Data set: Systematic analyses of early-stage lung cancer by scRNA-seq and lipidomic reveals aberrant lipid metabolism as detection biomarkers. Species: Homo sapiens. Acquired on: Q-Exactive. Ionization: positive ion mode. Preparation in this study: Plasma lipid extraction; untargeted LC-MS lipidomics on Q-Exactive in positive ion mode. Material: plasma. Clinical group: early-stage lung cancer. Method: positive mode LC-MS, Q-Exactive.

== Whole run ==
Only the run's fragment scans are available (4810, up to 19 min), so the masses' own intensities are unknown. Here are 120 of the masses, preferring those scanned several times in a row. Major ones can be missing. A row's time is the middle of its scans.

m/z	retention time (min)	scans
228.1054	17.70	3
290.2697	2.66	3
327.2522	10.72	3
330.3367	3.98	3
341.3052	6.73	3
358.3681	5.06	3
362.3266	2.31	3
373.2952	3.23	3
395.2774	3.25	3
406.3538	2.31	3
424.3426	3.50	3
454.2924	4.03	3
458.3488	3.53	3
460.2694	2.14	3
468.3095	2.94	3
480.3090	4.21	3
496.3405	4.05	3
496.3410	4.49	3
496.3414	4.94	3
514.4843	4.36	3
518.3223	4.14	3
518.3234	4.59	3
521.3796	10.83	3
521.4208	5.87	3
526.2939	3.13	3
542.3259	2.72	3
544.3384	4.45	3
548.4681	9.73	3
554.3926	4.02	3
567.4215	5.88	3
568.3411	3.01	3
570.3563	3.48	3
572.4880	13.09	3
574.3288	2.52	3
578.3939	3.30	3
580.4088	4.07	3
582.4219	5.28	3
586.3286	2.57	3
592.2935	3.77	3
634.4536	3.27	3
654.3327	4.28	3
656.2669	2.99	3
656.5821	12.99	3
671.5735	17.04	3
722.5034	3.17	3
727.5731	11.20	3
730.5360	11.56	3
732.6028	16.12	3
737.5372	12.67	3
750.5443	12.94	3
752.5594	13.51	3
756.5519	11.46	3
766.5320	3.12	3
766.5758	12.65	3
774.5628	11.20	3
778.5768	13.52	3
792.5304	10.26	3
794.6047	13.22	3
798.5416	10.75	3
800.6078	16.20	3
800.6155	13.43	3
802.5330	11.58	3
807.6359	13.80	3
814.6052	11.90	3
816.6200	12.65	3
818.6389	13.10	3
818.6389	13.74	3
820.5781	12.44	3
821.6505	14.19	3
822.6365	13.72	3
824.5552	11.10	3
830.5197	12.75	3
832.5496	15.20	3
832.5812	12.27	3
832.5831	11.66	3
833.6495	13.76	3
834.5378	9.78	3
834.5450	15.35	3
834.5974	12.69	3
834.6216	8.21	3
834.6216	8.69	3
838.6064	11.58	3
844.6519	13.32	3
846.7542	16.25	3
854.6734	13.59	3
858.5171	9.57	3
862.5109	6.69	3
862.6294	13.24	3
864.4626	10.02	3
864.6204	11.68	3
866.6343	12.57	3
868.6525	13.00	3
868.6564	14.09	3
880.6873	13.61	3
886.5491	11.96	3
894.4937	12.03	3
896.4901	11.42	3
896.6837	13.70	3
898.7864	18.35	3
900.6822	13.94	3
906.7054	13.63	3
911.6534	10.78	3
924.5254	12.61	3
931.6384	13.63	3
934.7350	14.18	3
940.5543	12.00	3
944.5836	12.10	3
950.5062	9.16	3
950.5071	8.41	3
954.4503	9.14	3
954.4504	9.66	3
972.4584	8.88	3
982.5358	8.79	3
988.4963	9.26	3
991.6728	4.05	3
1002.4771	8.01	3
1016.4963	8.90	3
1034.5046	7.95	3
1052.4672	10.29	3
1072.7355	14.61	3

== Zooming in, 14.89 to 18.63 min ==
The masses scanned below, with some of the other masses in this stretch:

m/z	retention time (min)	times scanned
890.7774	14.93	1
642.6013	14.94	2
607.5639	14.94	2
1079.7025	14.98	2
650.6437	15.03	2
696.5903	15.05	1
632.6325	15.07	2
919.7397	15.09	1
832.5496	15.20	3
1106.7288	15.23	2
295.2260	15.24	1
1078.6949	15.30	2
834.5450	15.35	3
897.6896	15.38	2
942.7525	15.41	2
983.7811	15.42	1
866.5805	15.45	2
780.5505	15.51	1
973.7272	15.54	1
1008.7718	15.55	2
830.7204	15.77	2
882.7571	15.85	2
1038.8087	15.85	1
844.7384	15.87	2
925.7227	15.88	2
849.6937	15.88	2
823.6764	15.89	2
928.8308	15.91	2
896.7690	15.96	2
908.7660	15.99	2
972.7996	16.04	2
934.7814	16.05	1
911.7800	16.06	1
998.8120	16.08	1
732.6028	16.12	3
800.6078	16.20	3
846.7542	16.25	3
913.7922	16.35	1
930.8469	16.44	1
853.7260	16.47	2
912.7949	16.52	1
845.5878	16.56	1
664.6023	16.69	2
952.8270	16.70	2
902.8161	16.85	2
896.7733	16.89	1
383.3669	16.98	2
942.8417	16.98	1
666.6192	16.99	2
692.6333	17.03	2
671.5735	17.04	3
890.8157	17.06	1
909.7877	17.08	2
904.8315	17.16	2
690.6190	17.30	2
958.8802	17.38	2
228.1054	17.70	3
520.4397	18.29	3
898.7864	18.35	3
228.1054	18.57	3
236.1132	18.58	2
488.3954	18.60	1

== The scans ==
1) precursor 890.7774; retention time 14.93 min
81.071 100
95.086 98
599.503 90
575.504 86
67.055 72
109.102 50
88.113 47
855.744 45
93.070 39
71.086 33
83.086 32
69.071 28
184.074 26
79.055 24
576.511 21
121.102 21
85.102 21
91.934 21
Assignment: The ion is C55H104NO7+.
Peak formulas, by exact mass:
67.055 = C5H7+
69.071 = C5H9+
71.086 = C5H11+
79.055 = C6H7+
81.071 = C6H9+
83.086 = C6H11+
85.102 = C6H13+
93.070 = C7H9+
95.086 = C7H11+
109.102 = C8H13+
121.102 = C9H13+
575.504 = C37H67O4+
855.744 = C55H99O6+ loss of H2O + NH3

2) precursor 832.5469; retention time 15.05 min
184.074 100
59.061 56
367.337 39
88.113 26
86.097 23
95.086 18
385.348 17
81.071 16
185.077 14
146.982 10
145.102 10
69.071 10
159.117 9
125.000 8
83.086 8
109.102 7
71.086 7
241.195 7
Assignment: Fragments with one fitting formula: 145.102 C11H13+, 109.102 C8H13+, 95.086 C7H11+, 88.113 C5H14N+, 86.097 C5H12N+, 83.086 C6H11+, 81.071 C6H9+, 71.086 C5H11+, 69.071 C5H9+, 59.061 C2H7N2+.

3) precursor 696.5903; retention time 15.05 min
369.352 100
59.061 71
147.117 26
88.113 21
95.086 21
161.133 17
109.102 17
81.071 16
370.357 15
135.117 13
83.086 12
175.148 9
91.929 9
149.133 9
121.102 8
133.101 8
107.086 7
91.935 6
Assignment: The ion is C45H78NO4+. Likely class: Steroids and steroid derivatives.
Peak formulas, by exact mass:
81.071 = C6H9+
83.086 = C6H11+
95.086 = C7H11+
107.086 = C8H11+
109.102 = C8H13+
121.102 = C9H13+
133.101 = C10H13+
135.117 = C10H15+
147.117 = C11H15+
149.133 = C11H17+
161.133 = C12H17+
175.148 = C13H19+
369.352 = C27H45+

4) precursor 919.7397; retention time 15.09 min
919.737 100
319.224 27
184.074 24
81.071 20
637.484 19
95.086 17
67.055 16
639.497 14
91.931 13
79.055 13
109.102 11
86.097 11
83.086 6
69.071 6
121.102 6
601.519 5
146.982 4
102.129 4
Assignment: Fragments with one fitting formula: 121.102 C9H13+, 109.102 C8H13+, 102.129 C6H16N+, 95.086 C7H11+, 86.097 C5H12N+, 83.086 C6H11+, 81.071 C6H9+, 79.055 C6H7+, 69.071 C5H9+, 67.055 C5H7+.

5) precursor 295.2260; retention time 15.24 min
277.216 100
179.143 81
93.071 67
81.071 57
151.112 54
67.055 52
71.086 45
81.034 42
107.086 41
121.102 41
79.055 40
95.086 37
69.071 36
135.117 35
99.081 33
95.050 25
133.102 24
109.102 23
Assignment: Likely formula C18H30O3 ([M+H]+, ion C18H31O3+). Likely class: Fatty Acyls.
Peak formulas, by exact mass:
67.055 = C5H7+
69.071 = C5H9+
71.086 = C5H11+
79.055 = C6H7+
81.034 = C5H5O+
81.071 = C6H9+
93.071 = C7H9+
95.050 = C6H7O+
95.086 = C7H11+
99.081 = C6H11O+ loss of C12H20O2
107.086 = C8H11+ loss of C10H20O3
109.102 = C8H13+ loss of C10H18O3
121.102 = C9H13+ loss of C9H18O3
133.102 = C10H13+ loss of C8H18O3
135.117 = C10H15+ loss of C8H16O3
151.112 = C10H15O+ loss of C8H16O2
179.143 = C12H19O+ loss of C6H12O2
277.216 = C18H29O2+ loss of H2O

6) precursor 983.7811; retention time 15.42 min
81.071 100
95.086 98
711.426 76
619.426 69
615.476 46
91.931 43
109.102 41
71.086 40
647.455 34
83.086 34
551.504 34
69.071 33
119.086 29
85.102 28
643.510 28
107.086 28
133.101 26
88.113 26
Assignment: The ion is C63H103N2O6+. Another ion of the same compound would help confirm this.
Peak formulas, by exact mass:
69.071 = C5H9+
71.086 = C5H11+
81.071 = C6H9+
83.086 = C6H11+
85.102 = C6H13+
88.113 = C5H14N+
95.086 = C7H11+
107.086 = C8H11+
109.102 = C8H13+
119.086 = C9H11+
133.101 = C10H13+
551.504 = C35H67O4+

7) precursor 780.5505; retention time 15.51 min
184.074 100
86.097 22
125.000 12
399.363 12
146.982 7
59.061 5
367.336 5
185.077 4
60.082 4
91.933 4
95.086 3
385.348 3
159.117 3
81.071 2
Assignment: The ion is C44H79NO8P+. Likely class: Glycerophospholipids.
Peak formulas, by exact mass:
60.082 = C3H10N+
86.097 = C5H12N+
125.000 = C2H6O4P+
367.336 = C27H43+
399.363 = C28H47O+

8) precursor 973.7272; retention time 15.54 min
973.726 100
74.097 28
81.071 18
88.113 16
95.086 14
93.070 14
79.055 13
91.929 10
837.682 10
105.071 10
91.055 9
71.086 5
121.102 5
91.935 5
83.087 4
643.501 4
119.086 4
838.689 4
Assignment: Fragments with one fitting formula: 121.102 C9H13+, 105.071 C8H9+, 95.086 C7H11+, 93.070 C7H9+, 91.055 C7H7+, 88.113 C5H14N+, 83.087 C6H11+, 81.071 C6H9+, 79.055 C6H7+, 74.097 C4H12N+, 71.086 C5H11+. Possible markers: 91.055 (benzyl or tropylium).

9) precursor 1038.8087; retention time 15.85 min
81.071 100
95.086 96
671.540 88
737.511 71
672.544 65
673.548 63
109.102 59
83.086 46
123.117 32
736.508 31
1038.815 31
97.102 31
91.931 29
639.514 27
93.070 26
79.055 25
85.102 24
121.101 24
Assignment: Fragments with one fitting formula: 123.117 C9H15+, 109.102 C8H13+, 97.102 C7H13+, 95.086 C7H11+, 93.070 C7H9+, 85.102 C6H13+, 83.086 C6H11+, 81.071 C6H9+, 79.055 C6H7+.

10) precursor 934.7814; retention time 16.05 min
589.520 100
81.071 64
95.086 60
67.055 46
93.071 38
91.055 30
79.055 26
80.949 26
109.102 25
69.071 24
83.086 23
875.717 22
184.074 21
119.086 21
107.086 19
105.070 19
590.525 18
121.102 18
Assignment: triacylglycerol; TG 57:8; C60H100O6; [M+NH4]+. Sum composition; the individual chains are not resolved.
Peak formulas, by exact mass:
67.055 = C5H7+
69.071 = C5H9+
79.055 = C6H7+
81.071 = C6H9+
83.086 = C6H11+
91.055 = C7H7+
93.071 = C7H9+
95.086 = C7H11+
105.070 = C8H9+
107.086 = C8H11+
109.102 = C8H13+
119.086 = C9H11+
121.102 = C9H13+
589.520 = C38H69O4+
875.717 = C57H95O6+ loss of C3H9N

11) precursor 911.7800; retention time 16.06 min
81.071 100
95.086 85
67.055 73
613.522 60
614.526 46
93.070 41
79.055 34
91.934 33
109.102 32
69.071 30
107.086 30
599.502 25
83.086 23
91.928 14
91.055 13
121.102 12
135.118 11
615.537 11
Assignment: Best ion formula, uncertain: C57H103N2O6+. Another ion of the same compound would help confirm this.
Peak formulas, by exact mass:
67.055 = C5H7+
69.071 = C5H9+
79.055 = C6H7+
81.071 = C6H9+
83.086 = C6H11+
91.055 = C7H7+
93.070 = C7H9+
95.086 = C7H11+
107.086 = C8H11+
109.102 = C8H13+
121.102 = C9H13+
135.118 = C10H15+

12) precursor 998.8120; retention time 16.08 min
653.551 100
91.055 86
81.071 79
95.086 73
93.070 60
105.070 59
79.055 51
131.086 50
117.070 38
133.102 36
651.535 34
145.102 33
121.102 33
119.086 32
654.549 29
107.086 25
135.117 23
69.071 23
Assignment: The ion is C65H108NO6+. Likely class: Glycerolipids.
Peak formulas, by exact mass:
69.071 = C5H9+
79.055 = C6H7+
81.071 = C6H9+
91.055 = C7H7+
93.070 = C7H9+
95.086 = C7H11+
105.070 = C8H9+
107.086 = C8H11+
117.070 = C9H9+
119.086 = C9H11+
121.102 = C9H13+
131.086 = C10H11+
133.102 = C10H13+
135.117 = C10H15+
145.102 = C11H13+
651.535 = C43H71O4+
653.551 = C43H73O4+
654.549 = C42H72NO4+

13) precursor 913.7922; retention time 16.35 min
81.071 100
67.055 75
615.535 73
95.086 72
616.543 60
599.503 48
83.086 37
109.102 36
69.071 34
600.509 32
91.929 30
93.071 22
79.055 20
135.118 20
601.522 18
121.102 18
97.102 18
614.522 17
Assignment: Fragments with one fitting formula: 135.118 C10H15+, 121.102 C9H13+, 109.102 C8H13+, 97.102 C7H13+, 95.086 C7H11+, 93.071 C7H9+, 83.086 C6H11+, 81.071 C6H9+, 79.055 C6H7+, 69.071 C5H9+, 67.055 C5H7+.

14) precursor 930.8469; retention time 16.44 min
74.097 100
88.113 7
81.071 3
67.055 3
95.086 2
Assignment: The ion is C59H112NO6+. Likely class: Glycerolipids.

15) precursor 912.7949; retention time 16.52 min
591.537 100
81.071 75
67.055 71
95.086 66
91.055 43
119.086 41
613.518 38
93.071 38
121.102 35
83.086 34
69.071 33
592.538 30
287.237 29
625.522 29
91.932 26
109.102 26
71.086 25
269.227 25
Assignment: Likely formula C58H102O6 ([M+NH4]+, ion C58H106NO6+).
Peak formulas, by exact mass:
67.055 = C5H7+
69.071 = C5H9+
71.086 = C5H11+
81.071 = C6H9+
83.086 = C6H11+
91.055 = C7H7+
93.071 = C7H9+
95.086 = C7H11+
109.102 = C8H13+
119.086 = C9H11+
121.102 = C9H13+
269.227 = C20H29+
287.237 = C20H31O+
591.537 = C38H71O4+
613.518 = C40H69O4+
625.522 = C41H69O4+

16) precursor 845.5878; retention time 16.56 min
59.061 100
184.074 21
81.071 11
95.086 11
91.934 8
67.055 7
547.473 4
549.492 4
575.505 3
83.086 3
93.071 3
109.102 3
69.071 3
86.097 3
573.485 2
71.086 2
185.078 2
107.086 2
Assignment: Fragments with one fitting formula: 95.086 C7H11+, 81.071 C6H9+, 67.055 C5H7+, 59.061 C2H7N2+.

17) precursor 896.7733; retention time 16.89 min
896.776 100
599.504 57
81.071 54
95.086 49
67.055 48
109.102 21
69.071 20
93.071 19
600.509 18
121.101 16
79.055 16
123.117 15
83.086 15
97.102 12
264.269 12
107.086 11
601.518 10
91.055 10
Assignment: The ion is C57H102NO6+. Likely class: Glycerolipids.
Peak formulas, by exact mass:
67.055 = C5H7+
69.071 = C5H9+
79.055 = C6H7+
81.071 = C6H9+
83.086 = C6H11+
91.055 = C7H7+
93.071 = C7H9+
95.086 = C7H11+
97.102 = C7H13+
107.086 = C8H11+
109.102 = C8H13+
121.101 = C9H13+
123.117 = C9H15+
264.269 = C18H34N+
599.504 = C39H67O4+
601.518 = C39H69O4+
896.776 = precursor

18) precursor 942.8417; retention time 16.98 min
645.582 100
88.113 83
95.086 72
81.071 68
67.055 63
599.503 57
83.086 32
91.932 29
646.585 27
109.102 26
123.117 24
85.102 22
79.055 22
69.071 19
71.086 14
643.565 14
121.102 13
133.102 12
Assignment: The ion is C60H112NO6+.
Peak formulas, by exact mass:
67.055 = C5H7+
69.071 = C5H9+
71.086 = C5H11+
79.055 = C6H7+
81.071 = C6H9+
83.086 = C6H11+
85.102 = C6H13+
95.086 = C7H11+
109.102 = C8H13+
121.102 = C9H13+
123.117 = C9H15+
133.102 = C10H13+
599.503 = C39H67O4+
643.565 = C42H75O4+
645.582 = C42H77O4+

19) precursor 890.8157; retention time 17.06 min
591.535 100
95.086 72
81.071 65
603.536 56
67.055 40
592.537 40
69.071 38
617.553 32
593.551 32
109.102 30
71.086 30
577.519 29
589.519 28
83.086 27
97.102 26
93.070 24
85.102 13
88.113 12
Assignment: The ion is C56H108NO6+. Likely class: Glycerolipids.
Peak formulas, by exact mass:
67.055 = C5H7+
69.071 = C5H9+
71.086 = C5H11+
81.071 = C6H9+
83.086 = C6H11+
85.102 = C6H13+
93.070 = C7H9+
95.086 = C7H11+
97.102 = C7H13+
109.102 = C8H13+
577.519 = C37H69O4+
589.519 = C38H69O4+
591.535 = C38H71O4+
593.551 = C38H73O4+
603.536 = C39H71O4+
617.553 = C40H73O4+

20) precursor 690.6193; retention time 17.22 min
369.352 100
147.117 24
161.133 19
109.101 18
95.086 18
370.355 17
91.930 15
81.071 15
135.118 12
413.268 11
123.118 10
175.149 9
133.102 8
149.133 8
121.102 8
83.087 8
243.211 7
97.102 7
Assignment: The ion is C45H81NNaO2+. Another ion of the same compound would help confirm this.
Peak formulas, by exact mass:
81.071 = C6H9+
83.087 = C6H11+
95.086 = C7H11+
97.102 = C7H13+
109.101 = C8H13+
121.102 = C9H13+
123.118 = C9H15+
133.102 = C10H13+
135.118 = C10H15+
147.117 = C11H15+
149.133 = C11H17+
161.133 = C12H17+
175.149 = C13H19+

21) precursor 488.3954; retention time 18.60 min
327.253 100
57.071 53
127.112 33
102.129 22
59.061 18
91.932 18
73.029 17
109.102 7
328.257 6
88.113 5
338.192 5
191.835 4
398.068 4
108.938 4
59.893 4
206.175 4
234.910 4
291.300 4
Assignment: The ion is C27H54NO6+. Likely class: Glycerolipids.
Peak formulas, by exact mass:
57.071 = C4H9+
73.029 = C3H5O2+
109.102 = C8H13+
127.112 = C8H15O+
206.175 = C10H24NO3+
327.253 = C19H35O4+ loss of C8H19NO2

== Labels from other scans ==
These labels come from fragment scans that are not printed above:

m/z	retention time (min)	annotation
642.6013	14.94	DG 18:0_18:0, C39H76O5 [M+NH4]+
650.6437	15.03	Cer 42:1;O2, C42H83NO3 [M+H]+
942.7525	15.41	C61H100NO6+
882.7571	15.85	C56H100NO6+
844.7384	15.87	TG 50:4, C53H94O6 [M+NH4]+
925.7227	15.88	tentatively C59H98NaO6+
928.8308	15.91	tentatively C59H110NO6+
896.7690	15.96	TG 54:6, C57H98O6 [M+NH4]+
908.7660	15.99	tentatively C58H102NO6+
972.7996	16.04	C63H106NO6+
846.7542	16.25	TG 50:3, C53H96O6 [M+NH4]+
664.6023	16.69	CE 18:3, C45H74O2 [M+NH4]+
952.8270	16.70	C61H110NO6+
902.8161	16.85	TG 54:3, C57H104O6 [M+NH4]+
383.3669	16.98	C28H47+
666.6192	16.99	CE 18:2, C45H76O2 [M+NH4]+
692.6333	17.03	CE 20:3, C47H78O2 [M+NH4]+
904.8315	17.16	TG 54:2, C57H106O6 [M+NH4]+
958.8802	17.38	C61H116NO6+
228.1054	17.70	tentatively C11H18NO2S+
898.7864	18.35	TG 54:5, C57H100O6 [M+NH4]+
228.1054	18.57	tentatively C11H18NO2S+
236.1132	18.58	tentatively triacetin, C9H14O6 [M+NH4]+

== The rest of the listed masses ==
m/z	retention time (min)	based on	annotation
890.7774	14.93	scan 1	C55H104NO7+
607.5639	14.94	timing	probably [M+H-H2O]+ of the molecule that gives 642.6013 (DG 18:0_18:0)
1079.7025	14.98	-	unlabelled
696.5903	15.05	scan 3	C45H78NO4+
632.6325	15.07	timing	probably [M+H-H2O]+ of the molecule that gives 650.6437 (Cer 42:1;O2)
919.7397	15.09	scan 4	unlabelled
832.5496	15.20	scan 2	unlabelled
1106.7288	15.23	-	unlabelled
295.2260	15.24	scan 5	probably C18H30O3 [M+H]+
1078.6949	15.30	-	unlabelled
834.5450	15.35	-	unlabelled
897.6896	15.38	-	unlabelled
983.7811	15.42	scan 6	probably C63H103N2O6+
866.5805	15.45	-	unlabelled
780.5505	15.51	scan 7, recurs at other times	C44H79NO8P+ (perhaps background, or a peak's tail)
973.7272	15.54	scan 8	unlabelled
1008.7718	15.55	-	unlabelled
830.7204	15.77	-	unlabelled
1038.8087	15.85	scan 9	unlabelled
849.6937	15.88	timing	probably [M+Na]+ of the molecule that gives 844.7384 (TG 50:4)
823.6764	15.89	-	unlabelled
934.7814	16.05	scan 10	TG 57:8, C60H100O6 [M+NH4]+
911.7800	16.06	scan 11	tentatively C57H103N2O6+
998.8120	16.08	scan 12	C65H108NO6+
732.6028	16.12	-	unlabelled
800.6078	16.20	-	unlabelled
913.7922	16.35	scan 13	unlabelled
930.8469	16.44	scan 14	C59H112NO6+
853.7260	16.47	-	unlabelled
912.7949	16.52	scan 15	probably C58H102O6 [M+NH4]+
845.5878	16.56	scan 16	unlabelled
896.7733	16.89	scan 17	C57H102NO6+
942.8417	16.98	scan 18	C60H112NO6+
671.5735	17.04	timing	probably [M+Na]+ of the molecule that gives 666.6192 (CE 18:2)
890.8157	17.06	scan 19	C56H108NO6+
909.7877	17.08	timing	probably [M+Na]+ of the molecule that gives 904.8315 (TG 54:2)
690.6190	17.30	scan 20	probably C45H81NNaO2+
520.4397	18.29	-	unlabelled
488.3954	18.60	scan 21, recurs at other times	C27H54NO6+ (perhaps background, or a peak's tail)

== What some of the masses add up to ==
- At 14.94 min, 2 masses probably come from one molecule, DG 18:0_18:0 (C39H76O5): 642.6013 [M+NH4]+ and 607.5639 [M+H-H2O]+.
- At 15.03 min, 2 masses probably come from one molecule, Cer 42:1;O2 (C42H83NO3): 650.6437 [M+H]+ and 632.6325 [M+H-H2O]+.
- At 15.87 min, 2 masses probably come from one molecule, TG 50:4 (C53H94O6): 844.7384 [M+NH4]+ and 849.6937 [M+Na]+.
- At 16.99 min, 2 masses probably come from one molecule, CE 18:2 (C45H76O2): 666.6192 [M+NH4]+ and 671.5735 [M+Na]+.
- At 17.16 min, 2 masses probably come from one molecule, TG 54:2 (C57H106O6): 904.8315 [M+NH4]+ and 909.7877 [M+Na]+.